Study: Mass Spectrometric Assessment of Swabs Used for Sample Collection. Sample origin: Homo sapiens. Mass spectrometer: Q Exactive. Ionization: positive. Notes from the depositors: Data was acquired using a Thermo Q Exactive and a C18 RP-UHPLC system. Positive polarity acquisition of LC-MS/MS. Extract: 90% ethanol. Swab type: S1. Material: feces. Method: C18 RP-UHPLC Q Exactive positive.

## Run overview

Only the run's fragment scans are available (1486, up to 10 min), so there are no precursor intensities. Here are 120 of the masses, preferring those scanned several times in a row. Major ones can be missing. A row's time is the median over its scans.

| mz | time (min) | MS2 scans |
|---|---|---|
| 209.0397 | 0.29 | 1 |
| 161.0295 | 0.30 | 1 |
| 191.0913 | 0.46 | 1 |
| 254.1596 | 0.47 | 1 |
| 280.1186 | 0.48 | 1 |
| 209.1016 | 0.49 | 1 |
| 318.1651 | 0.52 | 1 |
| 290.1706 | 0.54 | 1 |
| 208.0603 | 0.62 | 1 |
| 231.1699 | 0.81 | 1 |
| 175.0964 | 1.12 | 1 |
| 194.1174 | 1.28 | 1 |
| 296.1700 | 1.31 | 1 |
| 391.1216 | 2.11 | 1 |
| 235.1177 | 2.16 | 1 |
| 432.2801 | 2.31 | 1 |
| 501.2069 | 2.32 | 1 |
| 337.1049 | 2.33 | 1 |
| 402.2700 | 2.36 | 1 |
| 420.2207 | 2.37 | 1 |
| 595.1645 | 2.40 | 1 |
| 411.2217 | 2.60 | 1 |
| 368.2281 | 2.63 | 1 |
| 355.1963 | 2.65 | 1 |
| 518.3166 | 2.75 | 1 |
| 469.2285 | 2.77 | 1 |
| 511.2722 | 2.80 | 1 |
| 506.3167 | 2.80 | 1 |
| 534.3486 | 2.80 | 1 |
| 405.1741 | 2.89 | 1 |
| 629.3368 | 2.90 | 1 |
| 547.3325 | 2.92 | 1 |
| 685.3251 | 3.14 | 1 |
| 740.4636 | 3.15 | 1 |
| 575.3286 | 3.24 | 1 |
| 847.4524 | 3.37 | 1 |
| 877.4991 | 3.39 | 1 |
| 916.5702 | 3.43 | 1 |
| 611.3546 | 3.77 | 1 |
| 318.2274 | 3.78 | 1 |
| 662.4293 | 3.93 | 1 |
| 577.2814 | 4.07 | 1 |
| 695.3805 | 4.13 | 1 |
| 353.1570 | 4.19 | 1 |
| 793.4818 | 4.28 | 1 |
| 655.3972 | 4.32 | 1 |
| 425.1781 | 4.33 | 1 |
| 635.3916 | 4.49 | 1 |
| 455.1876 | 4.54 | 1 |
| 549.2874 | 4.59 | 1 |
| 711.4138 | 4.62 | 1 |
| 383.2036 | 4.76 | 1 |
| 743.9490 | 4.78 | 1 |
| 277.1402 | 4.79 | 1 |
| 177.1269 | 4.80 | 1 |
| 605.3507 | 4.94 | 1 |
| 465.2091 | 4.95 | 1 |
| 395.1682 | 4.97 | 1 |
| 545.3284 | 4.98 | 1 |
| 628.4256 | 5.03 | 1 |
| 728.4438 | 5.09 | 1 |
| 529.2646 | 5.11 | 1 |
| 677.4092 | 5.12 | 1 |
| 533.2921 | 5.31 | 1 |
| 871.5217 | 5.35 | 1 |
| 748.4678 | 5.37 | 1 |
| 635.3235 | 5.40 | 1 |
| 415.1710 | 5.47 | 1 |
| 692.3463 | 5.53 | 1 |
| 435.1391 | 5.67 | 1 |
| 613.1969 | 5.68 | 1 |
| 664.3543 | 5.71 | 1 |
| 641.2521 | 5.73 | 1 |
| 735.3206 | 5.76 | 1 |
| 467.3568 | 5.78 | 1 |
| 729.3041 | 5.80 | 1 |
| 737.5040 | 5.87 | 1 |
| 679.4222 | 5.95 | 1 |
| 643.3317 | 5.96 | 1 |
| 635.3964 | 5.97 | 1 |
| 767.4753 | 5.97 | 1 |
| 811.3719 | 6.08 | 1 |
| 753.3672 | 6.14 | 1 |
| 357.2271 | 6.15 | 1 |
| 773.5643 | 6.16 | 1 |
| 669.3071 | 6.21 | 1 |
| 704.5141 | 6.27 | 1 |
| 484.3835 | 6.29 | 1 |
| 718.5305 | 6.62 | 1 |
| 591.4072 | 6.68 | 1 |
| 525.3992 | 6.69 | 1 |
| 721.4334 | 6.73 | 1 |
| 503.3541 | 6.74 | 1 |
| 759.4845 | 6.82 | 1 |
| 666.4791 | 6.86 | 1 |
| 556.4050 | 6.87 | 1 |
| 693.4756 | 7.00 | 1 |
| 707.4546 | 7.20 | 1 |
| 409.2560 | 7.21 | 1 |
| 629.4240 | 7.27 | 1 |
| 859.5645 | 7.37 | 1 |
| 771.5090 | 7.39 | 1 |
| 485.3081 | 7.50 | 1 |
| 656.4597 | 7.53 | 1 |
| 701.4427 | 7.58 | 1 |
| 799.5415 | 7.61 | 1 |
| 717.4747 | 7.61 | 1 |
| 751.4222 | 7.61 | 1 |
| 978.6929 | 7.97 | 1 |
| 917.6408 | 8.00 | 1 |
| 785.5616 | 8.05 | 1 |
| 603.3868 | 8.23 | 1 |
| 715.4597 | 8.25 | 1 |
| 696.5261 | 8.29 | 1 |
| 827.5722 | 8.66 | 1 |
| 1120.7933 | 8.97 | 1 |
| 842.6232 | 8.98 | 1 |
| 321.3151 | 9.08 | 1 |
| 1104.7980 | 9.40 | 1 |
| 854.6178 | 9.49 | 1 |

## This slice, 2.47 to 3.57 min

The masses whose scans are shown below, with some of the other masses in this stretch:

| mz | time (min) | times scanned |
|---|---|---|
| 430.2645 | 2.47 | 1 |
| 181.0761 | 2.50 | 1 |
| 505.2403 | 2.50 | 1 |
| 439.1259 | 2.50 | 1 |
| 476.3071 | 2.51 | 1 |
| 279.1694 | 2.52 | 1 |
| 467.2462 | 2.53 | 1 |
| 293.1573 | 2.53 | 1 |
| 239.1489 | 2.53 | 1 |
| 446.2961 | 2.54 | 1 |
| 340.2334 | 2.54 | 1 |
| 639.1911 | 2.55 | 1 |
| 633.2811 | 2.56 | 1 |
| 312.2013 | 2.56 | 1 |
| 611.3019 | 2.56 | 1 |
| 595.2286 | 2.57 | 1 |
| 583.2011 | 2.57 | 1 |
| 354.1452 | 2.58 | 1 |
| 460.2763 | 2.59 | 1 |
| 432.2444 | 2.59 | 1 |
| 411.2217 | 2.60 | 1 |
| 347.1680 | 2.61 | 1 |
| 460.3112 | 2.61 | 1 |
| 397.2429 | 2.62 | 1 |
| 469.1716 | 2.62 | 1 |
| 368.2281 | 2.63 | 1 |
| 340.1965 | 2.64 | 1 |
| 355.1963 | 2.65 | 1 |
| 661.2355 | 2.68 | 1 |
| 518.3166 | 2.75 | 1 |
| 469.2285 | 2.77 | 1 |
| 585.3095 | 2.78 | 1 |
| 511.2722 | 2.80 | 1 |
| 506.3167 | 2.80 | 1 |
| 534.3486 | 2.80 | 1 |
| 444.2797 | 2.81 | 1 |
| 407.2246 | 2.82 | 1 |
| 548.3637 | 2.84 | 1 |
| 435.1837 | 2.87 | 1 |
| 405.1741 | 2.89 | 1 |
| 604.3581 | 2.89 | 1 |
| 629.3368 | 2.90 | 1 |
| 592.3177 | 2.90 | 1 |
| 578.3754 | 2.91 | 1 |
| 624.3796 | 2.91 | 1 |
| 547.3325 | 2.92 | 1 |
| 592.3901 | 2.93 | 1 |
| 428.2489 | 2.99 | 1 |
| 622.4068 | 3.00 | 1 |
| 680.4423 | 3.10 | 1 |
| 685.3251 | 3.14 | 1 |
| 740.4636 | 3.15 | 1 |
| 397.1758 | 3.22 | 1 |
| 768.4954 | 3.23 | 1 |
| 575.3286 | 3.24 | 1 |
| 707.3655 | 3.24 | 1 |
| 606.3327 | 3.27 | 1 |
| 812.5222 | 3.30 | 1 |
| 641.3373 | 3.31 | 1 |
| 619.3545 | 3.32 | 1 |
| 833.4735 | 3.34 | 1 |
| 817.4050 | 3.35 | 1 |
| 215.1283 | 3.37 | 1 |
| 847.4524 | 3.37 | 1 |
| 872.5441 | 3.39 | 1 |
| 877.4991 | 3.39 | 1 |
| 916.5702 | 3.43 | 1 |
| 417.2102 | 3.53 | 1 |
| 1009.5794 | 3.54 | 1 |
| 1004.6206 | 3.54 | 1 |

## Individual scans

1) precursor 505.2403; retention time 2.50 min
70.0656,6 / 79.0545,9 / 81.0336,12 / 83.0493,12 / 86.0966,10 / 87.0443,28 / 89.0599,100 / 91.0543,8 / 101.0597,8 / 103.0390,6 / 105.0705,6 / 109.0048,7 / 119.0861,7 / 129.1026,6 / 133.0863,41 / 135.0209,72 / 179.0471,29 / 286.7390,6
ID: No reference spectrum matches. No formula scored well. Fragments with one fitting formula: 129.1026 C6H13N2O+, 119.0861 C9H11+, 105.0705 C8H9+, 103.0390 C4H7O3+, 101.0597 C5H9O2+, 91.0543 C7H7+, 89.0599 C4H9O2+, 87.0443 C4H7O2+, 86.0966 C5H12N+, 83.0493 C5H7O+, 81.0336 C5H5O+, 79.0545 C6H7+, 70.0656 C4H8N+.

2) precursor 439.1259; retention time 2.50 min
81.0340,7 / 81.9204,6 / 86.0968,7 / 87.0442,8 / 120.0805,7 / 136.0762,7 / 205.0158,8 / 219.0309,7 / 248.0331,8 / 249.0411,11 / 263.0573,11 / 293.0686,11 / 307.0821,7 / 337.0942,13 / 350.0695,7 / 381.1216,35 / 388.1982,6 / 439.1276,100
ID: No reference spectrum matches. No formula scored well. Losses from the precursor: C6H10O4 to 293.0686. Fragments with one fitting formula: 136.0762 C8H10NO+, 120.0805 C8H10N+, 87.0442 C4H7O2+, 86.0968 C5H12N+, 81.0340 C5H5O+.

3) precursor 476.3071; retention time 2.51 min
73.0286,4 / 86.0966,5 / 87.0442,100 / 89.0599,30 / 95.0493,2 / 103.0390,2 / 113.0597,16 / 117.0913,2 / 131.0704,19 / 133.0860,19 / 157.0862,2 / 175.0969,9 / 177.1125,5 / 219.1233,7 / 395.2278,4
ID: Likely decaethylene glycol, OCCOCCOCCOCCOCCOCCOCCOCCOCCOCCO (C20H42O11, [M+NH4]+). Confidence 0.72. Class: Organooxygen compounds.
Structure candidates for C20H42O11 [M+NH4]+, most likely first:
  72% decaethylene glycol, OCCOCCOCCOCCOCCOCCOCCOCCOCCOCCO
  3% COC(COCCOCCOCCOCCOCCOCCOCCOCCO)OC
  25% other
Peaks:
  m/z 73.0286 C3H5O2+
  m/z 87.0442 C4H7O2+
  m/z 89.0599 C4H9O2+ (piece *CCOCCO)
  m/z 113.0597 C6H9O2+
  m/z 131.0704 C6H11O3+
  m/z 175.0969 C8H15O4+
  m/z 219.1233 C10H19O5+
  m/z 395.2278 C18H35O9+

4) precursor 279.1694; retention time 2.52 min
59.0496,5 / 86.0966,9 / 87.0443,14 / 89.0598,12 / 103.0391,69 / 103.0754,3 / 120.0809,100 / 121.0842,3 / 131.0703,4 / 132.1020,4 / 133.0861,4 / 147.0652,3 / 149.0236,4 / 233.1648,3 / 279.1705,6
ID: Ion formula probably C15H23N2O3+. Confidence 0.67.
Peaks:
  m/z 59.0496 C3H7O+
  m/z 86.0966 C5H12N+
  m/z 87.0443 C4H7O2+
  m/z 103.0391 C4H7O3+
  m/z 120.0809 C8H10N+
  m/z 131.0703 C6H11O3+
  m/z 132.1020 C6H14NO2+
  m/z 279.1705 precursor

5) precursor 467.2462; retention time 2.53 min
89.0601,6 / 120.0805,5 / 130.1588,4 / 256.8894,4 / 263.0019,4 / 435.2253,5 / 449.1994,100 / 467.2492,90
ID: Ion formula probably C19H40NaO11+. Another ion of the same compound would help confirm this.

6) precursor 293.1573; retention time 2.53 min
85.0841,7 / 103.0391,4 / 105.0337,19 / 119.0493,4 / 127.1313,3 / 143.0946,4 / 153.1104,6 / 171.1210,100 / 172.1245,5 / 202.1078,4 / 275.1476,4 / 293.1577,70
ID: Ion formula probably C16H22NO4+. What was isolated is the M+1 isotope of that ion.

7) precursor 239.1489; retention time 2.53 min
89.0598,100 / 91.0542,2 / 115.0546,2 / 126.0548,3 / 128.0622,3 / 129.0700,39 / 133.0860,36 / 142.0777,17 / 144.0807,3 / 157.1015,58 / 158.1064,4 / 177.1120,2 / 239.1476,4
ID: [M+H]+ of C10H22O6; best candidate, uncertain: pentaethylene glycol, OCCOCCOCCOCCOCCO. Confidence 0.56.
Structure candidates for C10H22O6 [M+H]+, most likely first:
  56% pentaethylene glycol, OCCOCCOCCOCCOCCO
  44% other
Peaks:
  m/z 89.0598 C4H9O2+
  m/z 239.1476 precursor

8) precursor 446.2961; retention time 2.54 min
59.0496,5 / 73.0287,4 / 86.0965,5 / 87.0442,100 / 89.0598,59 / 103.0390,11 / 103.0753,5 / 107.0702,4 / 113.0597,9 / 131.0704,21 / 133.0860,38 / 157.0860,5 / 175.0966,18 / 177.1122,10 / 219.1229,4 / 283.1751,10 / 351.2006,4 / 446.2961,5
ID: C19H44NO10+; most likely C19H40O10 as [M+NH4]+. No structure assigned. Confidence 0.79.
Peaks:
  m/z 59.0496 C3H7O+
  m/z 73.0287 C3H5O2+
  m/z 87.0442 C4H7O2+
  m/z 89.0598 C4H9O2+
  m/z 103.0390 C4H7O3+
  m/z 103.0753 C5H11O2+
  m/z 107.0702 C4H11O3+
  m/z 113.0597 C6H9O2+
  m/z 131.0704 C6H11O3+
  m/z 157.0860 C8H13O3+
  m/z 175.0966 C8H15O4+
  m/z 283.1751 C12H27O7+
  m/z 351.2006 C16H31O8+
  m/z 446.2961 precursor

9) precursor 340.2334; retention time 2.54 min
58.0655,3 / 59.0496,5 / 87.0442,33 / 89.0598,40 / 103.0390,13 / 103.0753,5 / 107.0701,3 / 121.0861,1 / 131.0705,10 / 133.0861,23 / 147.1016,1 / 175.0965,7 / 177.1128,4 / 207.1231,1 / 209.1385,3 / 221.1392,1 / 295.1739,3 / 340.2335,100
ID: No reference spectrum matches. Ranked ion formulas (unconfirmed): C15H34NO7+, score 0.32. Fragments with one fitting formula: 131.0705 C6H11O3+, 107.0701 C4H11O3+, 103.0753 C5H11O2+, 103.0390 C4H7O3+, 89.0598 C4H9O2+, 87.0442 C4H7O2+, 59.0496 C3H7O+, 58.0655 C3H8N+.

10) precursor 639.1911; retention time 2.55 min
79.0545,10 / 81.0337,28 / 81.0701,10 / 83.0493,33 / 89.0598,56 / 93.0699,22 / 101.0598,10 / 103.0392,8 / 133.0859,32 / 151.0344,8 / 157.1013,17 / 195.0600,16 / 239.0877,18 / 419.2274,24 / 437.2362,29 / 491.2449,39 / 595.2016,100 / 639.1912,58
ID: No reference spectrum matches. No formula scored well. Losses from the precursor: CO2 to 595.2016. Fragments with one fitting formula: 157.1013 C12H13+, 103.0392 C4H7O3+, 101.0598 C5H9O2+, 93.0699 C7H9+, 89.0598 C4H9O2+, 83.0493 C5H7O+, 81.0701 C6H9+, 81.0337 C5H5O+, 79.0545 C6H7+.

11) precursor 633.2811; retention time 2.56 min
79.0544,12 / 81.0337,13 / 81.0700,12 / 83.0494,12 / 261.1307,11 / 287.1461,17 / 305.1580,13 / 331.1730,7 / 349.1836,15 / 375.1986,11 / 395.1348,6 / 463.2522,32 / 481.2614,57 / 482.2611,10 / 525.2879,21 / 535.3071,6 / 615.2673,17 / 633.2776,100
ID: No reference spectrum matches. No formula scored well. Fragments with one fitting formula: 83.0494 C5H7O+, 81.0700 C6H9+, 81.0337 C5H5O+, 79.0544 C6H7+.

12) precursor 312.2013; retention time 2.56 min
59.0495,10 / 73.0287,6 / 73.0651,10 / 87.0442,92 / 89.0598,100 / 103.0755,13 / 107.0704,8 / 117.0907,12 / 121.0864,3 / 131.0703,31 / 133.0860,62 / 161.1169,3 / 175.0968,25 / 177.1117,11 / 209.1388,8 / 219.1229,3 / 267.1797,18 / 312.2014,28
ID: C13H30NO7+; most likely C13H26O7 as [M+NH4]+. No structure assigned. Confidence 0.79.
Structure candidates for C13H26O7 [M+NH4]+, most likely first:
  29% COCCOCCOCCOCCOCCC(=O)OC
  4% OCCOCCOCCOCCOCCOCC1CO1
  4% COCCOCCOCCOCCOCCOCC=O
  63% other
Peaks:
  m/z 59.0495 C3H7O+
  m/z 73.0287 C3H5O2+
  m/z 73.0651 C4H9O+
  m/z 87.0442 C4H7O2+
  m/z 89.0598 C4H9O2+
  m/z 103.0755 C5H11O2+
  m/z 107.0704 C4H11O3+
  m/z 117.0907 C6H13O2+
  m/z 131.0703 C6H11O3+
  m/z 209.1388 C9H21O5+
  m/z 267.1797 C12H27O6+ loss of CH3NO
  m/z 312.2014 precursor

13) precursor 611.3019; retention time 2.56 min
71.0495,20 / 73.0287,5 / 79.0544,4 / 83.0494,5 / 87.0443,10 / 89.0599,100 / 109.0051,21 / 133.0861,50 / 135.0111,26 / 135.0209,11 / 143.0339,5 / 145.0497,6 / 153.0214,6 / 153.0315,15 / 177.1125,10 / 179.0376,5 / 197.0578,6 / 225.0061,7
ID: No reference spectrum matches. No formula scored well. Fragments with one fitting formula: 145.0497 C6H9O4+, 89.0599 C4H9O2+, 87.0443 C4H7O2+, 73.0287 C3H5O2+, 71.0495 C4H7O+.

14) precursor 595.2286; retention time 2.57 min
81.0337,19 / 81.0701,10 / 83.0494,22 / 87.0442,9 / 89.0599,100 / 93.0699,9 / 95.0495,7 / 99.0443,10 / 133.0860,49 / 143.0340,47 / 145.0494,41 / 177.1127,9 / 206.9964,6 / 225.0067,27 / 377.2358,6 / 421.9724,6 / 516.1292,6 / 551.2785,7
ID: Ion formula probably C27H38NaO13+. What was isolated is the M+2 isotope of that ion. Confidence 0.53.

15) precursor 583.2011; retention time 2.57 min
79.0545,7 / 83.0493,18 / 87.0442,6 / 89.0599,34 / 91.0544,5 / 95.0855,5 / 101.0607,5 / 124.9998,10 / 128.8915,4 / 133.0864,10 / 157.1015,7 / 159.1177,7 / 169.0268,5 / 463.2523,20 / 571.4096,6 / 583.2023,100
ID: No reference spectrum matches. No formula scored well. Fragments with one fitting formula: 157.1015 C12H13+, 95.0855 C7H11+, 91.0544 C7H7+, 89.0599 C4H9O2+, 87.0442 C4H7O2+, 83.0493 C5H7O+, 79.0545 C6H7+.

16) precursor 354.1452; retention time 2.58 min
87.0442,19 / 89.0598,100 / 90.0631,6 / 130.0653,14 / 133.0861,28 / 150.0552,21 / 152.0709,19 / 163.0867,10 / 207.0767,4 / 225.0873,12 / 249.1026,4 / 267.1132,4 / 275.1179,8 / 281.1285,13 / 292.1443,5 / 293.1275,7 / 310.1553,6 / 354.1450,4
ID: C19H20N3O4+; most likely C19H19N3O4 as [M+H]+. No structure assigned. Confidence 0.75.
Structure candidates for C19H19N3O4 [M+H]+, most likely first:
  43% Cc1ncc(CO)c(C2NC(C(=O)O)Cc3c2[nH]c2ccccc32)c1O
  6% Cc1ncc(CO)c(C=NC(Cc2c[nH]c3ccccc23)C(=O)O)c1O
  6% O=C(O)C1=CC(=CC=NC(Cc2c[nH]c3ccccc23)C(=O)O)CCN1
  45% other
Peaks:
  m/z 87.0442 C4H7O2+
  m/z 130.0653 C9H8N+
  m/z 150.0552 C8H8NO2+
  m/z 152.0709 C8H10NO2+
  m/z 163.0867 C9H11N2O+
  m/z 225.0873 C10H13N2O4+
  m/z 249.1026 C16H13N2O+
  m/z 275.1179 C18H15N2O+ loss of CH5NO3
  m/z 281.1285 C17H17N2O2+ loss of C2H3NO2
  m/z 292.1443 C18H18N3O+ loss of CH2O3
  m/z 293.1275 C18H17N2O2+ loss of CH3NO2
  m/z 310.1553 C18H20N3O2+ loss of CO2
  m/z 354.1450 precursor

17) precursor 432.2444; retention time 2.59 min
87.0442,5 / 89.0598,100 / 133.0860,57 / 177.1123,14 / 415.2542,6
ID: Ion formula probably C17H38NO11+. Confidence 0.69.
Structure candidates for C17H34O11 [M+NH4]+, most likely first:
  49% O=C(O)OCCOCCOCCOCCOCCOCCOCCOCCO
  51% other
Peaks:
  m/z 87.0442 C4H7O2+
  m/z 89.0598 C4H9O2+

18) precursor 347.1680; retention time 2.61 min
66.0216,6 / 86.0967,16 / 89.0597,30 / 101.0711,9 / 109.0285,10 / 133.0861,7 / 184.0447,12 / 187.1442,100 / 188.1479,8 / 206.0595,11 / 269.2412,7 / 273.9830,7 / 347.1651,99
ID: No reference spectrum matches. No formula scored well. Fragments with one fitting formula: 109.0285 C6H5O2+, 101.0711 C4H9N2O+, 89.0597 C4H9O2+, 86.0967 C5H12N+.

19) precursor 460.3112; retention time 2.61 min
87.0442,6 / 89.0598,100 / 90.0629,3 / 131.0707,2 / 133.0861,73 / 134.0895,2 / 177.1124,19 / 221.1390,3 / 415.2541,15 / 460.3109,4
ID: [M+NH4]+ of C20H42O10; best candidate, uncertain: PEG-10EO, CCOCCOCCOCCOCCOCCOCCOCCOCCOCCO. Confidence 0.55. Class: Organooxygen compounds.
Structure candidates for C20H42O10 [M+NH4]+, most likely first:
  55% PEG-10EO, CCOCCOCCOCCOCCOCCOCCOCCOCCOCCO
  45% other
Peaks:
  m/z 87.0442 C4H7O2+
  m/z 89.0598 C4H9O2+
  m/z 415.2541 C18H39O10+ loss of C2H7N
  m/z 460.3109 precursor

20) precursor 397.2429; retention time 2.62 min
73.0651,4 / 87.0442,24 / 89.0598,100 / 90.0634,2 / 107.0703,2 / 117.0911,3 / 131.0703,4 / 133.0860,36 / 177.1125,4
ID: Ion formula probably C18H37O9+. Confidence 0.90.
Structure candidates, most likely first:
  29% Nonaethylene glycol, OCCOCCOCCOCCOCCOCCOCCOCCOCCO as [M+H-H2O]+
  23% C=COCCOCCOCCOCCOCCOCCOCCOCCO as [M+H]+
  11% 1,4,7,10,13,16,19,22,25-nonaoxacycloheptacosane, C1COCCOCCOCCOCCOCCOCCOCCOCCO1 as [M+H]+
  6% CCOCCOCCOCCOCCOCCOCCOCCC(=O)OC as [M+H]+
  31% other
Peaks:
  m/z 87.0442 C4H7O2+
  m/z 89.0598 C4H9O2+

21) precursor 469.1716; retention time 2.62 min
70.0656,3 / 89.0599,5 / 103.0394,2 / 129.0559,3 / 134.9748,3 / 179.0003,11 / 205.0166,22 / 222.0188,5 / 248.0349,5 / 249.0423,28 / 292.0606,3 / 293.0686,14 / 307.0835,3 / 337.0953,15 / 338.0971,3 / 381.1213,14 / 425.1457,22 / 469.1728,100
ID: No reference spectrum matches. No formula scored well. Fragments with one fitting formula: 103.0394 C4H7O3+, 89.0599 C4H9O2+, 70.0656 C4H8N+.

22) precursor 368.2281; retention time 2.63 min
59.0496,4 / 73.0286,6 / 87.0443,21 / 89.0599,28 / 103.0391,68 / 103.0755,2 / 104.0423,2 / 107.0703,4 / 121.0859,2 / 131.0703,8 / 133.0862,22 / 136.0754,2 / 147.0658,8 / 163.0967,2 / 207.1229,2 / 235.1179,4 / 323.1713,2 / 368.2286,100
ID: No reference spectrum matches. Ranked ion formulas (unconfirmed): C16H34NO8+, score 0.68. Under C16H34NO8+: fragments: 235.1179 C10H19O6+, 147.0658 C6H11O4+, 131.0703 C6H11O3+, 107.0703 C4H11O3+, 103.0391 C4H7O3+, 89.0599 C4H9O2+, 87.0443 C4H7O2+, 73.0286 C3H5O2+, 59.0496 C3H7O+.

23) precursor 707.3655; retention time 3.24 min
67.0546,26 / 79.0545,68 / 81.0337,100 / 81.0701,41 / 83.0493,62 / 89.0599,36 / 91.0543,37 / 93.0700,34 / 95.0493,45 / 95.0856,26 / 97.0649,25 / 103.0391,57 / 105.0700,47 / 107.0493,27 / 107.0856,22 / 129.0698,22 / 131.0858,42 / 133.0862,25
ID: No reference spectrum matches. Ranked ion formulas (unconfirmed): C37H55O13+, score 0.14. Fragments with one fitting formula: 131.0858 C10H11+, 129.0698 C10H9+, 107.0856 C8H11+, 107.0493 C7H7O+, 105.0700 C8H9+, 103.0391 C4H7O3+, 97.0649 C6H9O+, 95.0856 C7H11+, 95.0493 C6H7O+, 93.0700 C7H9+, 91.0543 C7H7+, 89.0599 C4H9O2+, 83.0493 C5H7O+, 81.0701 C6H9+, 81.0337 C5H5O+, 79.0545 C6H7+, 67.0546 C5H7+.

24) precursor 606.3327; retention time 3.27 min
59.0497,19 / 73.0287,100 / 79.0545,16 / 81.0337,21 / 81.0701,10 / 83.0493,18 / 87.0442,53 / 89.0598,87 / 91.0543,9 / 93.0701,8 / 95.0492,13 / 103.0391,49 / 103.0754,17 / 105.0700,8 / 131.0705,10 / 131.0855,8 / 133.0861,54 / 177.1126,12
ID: C25H52NO15+; most likely C25H48O15 as [M+NH4]+. No structure assigned. Confidence 0.77. Class: Carboxylic acids and derivatives.
Structure candidates for C25H48O15 [M+NH4]+, most likely first:
  15% O=COCCOCCOCCOCCOCCOCCOCCOCCOCCOCCOCCOCC(=O)O (in silico)
  7% COC(=O)COCCOCCOCCOCCOCCOCCOCCOCCOCCOCCOCC(=O)O
  78% other
Peaks:
  m/z 59.0497 C3H7O+
  m/z 73.0287 C3H5O2+
  m/z 79.0545 C6H7+
  m/z 81.0337 C5H5O+
  m/z 81.0701 C6H9+
  m/z 83.0493 C5H7O+
  m/z 87.0442 C4H7O2+
  m/z 89.0598 C4H9O2+
  m/z 91.0543 C7H7+
  m/z 93.0701 C7H9+
  m/z 95.0492 C6H7O+
  m/z 103.0391 C4H7O3+
  m/z 103.0754 C5H11O2+
  m/z 105.0700 C8H9+
  m/z 131.0705 C6H11O3+
  m/z 131.0855 C10H11+

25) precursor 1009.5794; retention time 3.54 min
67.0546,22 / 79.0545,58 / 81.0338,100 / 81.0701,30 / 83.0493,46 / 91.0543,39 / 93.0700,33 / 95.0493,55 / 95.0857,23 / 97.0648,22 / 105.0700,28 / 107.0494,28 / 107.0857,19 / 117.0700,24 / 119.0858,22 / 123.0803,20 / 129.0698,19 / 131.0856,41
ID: Ion formula probably C44H90NaO23+. Another ion of the same compound would help confirm this. Confidence 0.56.
Peaks:
  m/z 67.0546 C5H7+
  m/z 79.0545 C6H7+
  m/z 81.0338 C5H5O+
  m/z 81.0701 C6H9+
  m/z 83.0493 C5H7O+
  m/z 91.0543 C7H7+
  m/z 93.0700 C7H9+
  m/z 95.0493 C6H7O+
  m/z 95.0857 C7H11+
  m/z 97.0648 C6H9O+
  m/z 105.0700 C8H9+
  m/z 107.0494 C7H7O+
  m/z 107.0857 C8H11+
  m/z 117.0700 C9H9+
  m/z 119.0858 C9H11+
  m/z 123.0803 C8H11O+
  m/z 129.0698 C10H9+
  m/z 131.0856 C10H11+

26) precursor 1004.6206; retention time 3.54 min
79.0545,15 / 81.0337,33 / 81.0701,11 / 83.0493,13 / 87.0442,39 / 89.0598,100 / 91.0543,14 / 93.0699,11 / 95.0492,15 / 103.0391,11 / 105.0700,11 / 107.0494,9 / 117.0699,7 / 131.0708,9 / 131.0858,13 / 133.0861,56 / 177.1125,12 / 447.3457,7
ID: Likely OCCOCCOCCOCCOCCOCCOCCOCCOCCOCCOCCOCCOCCOCCOCCOCCOCCOCCOCCOCCOCCOCCO (C44H90O23, [M+NH4]+). Confidence 0.70. Class: Organooxygen compounds. A better scan would help confirm this.
Structure candidates for C44H90O23 [M+NH4]+, most likely first:
  70% OCCOCCOCCOCCOCCOCCOCCOCCOCCOCCOCCOCCOCCOCCOCCOCCOCCOCCOCCOCCOCCOCCO
  30% other
Peaks:
  m/z 79.0545 C6H7+
  m/z 81.0337 C5H5O+
  m/z 81.0701 C6H9+
  m/z 83.0493 C5H7O+
  m/z 87.0442 C4H7O2+
  m/z 89.0598 C4H9O2+ (piece *CCOCCO)
  m/z 91.0543 C7H7+
  m/z 93.0699 C7H9+
  m/z 95.0492 C6H7O+
  m/z 103.0391 C4H7O3+
  m/z 105.0700 C8H9+
  m/z 107.0494 C7H7O+
  m/z 117.0699 C9H9+
  m/z 131.0708 C6H11O3+
  m/z 131.0858 C10H11+
  m/z 447.3457 C28H47O4+

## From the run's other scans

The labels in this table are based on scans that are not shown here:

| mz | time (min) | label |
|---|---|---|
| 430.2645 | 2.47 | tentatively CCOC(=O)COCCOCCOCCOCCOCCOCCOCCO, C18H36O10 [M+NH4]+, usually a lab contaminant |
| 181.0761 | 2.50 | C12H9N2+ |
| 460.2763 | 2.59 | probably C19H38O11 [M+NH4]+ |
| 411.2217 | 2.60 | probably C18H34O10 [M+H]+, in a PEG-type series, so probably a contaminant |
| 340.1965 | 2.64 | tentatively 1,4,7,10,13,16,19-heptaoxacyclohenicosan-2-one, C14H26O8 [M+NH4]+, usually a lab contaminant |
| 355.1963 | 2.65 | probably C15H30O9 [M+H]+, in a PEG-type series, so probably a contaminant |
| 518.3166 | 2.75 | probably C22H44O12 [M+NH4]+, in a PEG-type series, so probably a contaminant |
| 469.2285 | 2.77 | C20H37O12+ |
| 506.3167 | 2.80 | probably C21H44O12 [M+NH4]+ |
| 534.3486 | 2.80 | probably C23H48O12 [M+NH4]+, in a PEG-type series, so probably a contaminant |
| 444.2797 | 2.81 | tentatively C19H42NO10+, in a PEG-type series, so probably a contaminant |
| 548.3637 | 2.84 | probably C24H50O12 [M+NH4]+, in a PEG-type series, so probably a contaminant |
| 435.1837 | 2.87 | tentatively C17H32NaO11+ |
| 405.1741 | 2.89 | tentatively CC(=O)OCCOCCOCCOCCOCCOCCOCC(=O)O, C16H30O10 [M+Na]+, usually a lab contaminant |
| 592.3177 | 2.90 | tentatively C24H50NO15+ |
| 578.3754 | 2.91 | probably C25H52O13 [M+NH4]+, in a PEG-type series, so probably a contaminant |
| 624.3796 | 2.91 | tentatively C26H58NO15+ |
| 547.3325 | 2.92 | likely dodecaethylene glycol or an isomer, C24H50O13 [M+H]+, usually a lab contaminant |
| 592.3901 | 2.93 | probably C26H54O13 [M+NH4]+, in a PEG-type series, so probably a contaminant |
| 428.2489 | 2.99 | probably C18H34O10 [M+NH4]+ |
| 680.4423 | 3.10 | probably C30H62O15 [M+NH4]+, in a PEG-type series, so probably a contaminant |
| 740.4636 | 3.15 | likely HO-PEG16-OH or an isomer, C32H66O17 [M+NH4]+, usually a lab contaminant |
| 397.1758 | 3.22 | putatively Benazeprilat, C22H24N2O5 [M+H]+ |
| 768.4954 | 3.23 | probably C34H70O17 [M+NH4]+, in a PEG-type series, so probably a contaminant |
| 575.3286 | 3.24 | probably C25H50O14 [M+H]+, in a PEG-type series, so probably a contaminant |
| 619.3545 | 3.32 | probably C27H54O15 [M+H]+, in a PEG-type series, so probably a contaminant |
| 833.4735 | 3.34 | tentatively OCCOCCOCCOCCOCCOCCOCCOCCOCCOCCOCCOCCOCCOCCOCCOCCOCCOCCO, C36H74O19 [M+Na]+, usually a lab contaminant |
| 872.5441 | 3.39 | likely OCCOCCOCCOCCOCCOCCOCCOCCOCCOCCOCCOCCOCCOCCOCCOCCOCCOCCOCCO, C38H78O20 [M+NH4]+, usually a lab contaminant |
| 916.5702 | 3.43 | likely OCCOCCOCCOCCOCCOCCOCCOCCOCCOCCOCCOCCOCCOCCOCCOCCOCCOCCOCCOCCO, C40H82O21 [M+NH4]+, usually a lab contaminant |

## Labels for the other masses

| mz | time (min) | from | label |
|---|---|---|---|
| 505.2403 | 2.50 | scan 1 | not assigned |
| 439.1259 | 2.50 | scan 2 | not assigned |
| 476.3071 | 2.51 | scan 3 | likely decaethylene glycol, C20H42O11 [M+NH4]+, usually a lab contaminant |
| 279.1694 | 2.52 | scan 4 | tentatively C15H23N2O3+ |
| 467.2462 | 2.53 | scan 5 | tentatively C19H40NaO11+, in a PEG-type series, so probably a contaminant |
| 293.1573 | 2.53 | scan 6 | perhaps an isotope peak of C16H22NO4+ |
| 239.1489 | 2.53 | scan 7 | tentatively pentaethylene glycol, C10H22O6 [M+H]+, usually a lab contaminant |
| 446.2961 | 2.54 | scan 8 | probably C19H40O10 [M+NH4]+, in a PEG-type series, so probably a contaminant |
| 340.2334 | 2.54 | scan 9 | not assigned |
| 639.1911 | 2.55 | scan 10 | not assigned |
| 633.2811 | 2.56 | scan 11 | not assigned |
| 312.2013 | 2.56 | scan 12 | probably C13H26O7 [M+NH4]+, in a PEG-type series, so probably a contaminant |
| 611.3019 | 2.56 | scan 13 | not assigned |
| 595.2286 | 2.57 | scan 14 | perhaps an isotope peak of C27H38NaO13+ |
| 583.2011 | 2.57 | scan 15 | not assigned |
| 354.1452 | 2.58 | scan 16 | probably C19H19N3O4 [M+H]+ |
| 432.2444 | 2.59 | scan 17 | tentatively C17H38NO11+ |
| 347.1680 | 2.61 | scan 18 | not assigned |
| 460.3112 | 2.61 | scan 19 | tentatively PEG-10EO, C20H42O10 [M+NH4]+, usually a lab contaminant |
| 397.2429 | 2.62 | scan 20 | tentatively C18H37O9+, in a PEG-type series, so probably a contaminant |
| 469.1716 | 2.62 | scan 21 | not assigned |
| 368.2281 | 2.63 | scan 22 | not assigned |
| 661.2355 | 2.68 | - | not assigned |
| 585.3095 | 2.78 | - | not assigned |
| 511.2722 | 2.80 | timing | probably [M+Na]+ of the molecule that gives 506.3167 (C21H44O12) |
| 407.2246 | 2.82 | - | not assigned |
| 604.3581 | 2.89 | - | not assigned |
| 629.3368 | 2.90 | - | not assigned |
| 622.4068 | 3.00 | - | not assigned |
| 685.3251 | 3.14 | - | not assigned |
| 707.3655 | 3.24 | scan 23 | not assigned |
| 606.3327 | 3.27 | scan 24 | probably C25H48O15 [M+NH4]+ |
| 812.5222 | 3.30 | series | likely an ethoxylated polymer, in a series with steps of C2H4O |
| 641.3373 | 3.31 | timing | probably [M+Na]+ of the molecule that gives 619.3545 (C27H54O15), in a PEG-type series, so probably a contaminant |
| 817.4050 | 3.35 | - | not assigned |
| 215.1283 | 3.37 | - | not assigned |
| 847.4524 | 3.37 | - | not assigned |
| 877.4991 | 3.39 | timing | probably [M+Na]+ of the molecule that gives 872.5441 (C38H78O20), usually a lab contaminant |
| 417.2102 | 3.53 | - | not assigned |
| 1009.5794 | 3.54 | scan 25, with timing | probably [M+Na]+ of the molecule that gives 1004.6206 (C44H90O23), usually a lab contaminant |
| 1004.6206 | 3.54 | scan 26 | likely OCCOCCOCCOCCOCCOCCOCCOCCOCCOCCOCCOCCOCCOCCOCCOCCOCCOCCOCCOCCOCCOCCO, C44H90O23 [M+NH4]+, usually a lab contaminant |

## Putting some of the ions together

- At 2.80 min, 2 masses probably come from one molecule, C21H44O12: 506.3167 [M+NH4]+ and 511.2722 [M+Na]+.
- At 3.32 min, 2 masses probably come from one molecule, C27H54O15, in a PEG-type series, so probably a contaminant: 619.3545 [M+H]+ and 641.3373 [M+Na]+.
- At 3.39 min, 2 masses probably come from one molecule, likely OCCOCCOCCOCCOCCOCCOCCOCCOCCOCCOCCOCCOCCOCCOCCOCCOCCOCCOCCO (C38H78O20), usually a lab contaminant: 872.5441 [M+NH4]+ and 877.4991 [M+Na]+.
- At 3.54 min, 2 masses probably come from one molecule, likely OCCOCCOCCOCCOCCOCCOCCOCCOCCOCCOCCOCCOCCOCCOCCOCCOCCOCCOCCOCCOCCOCCO (C44H90O23), usually a lab contaminant: 1004.6206 [M+NH4]+ and 1009.5794 [M+Na]+.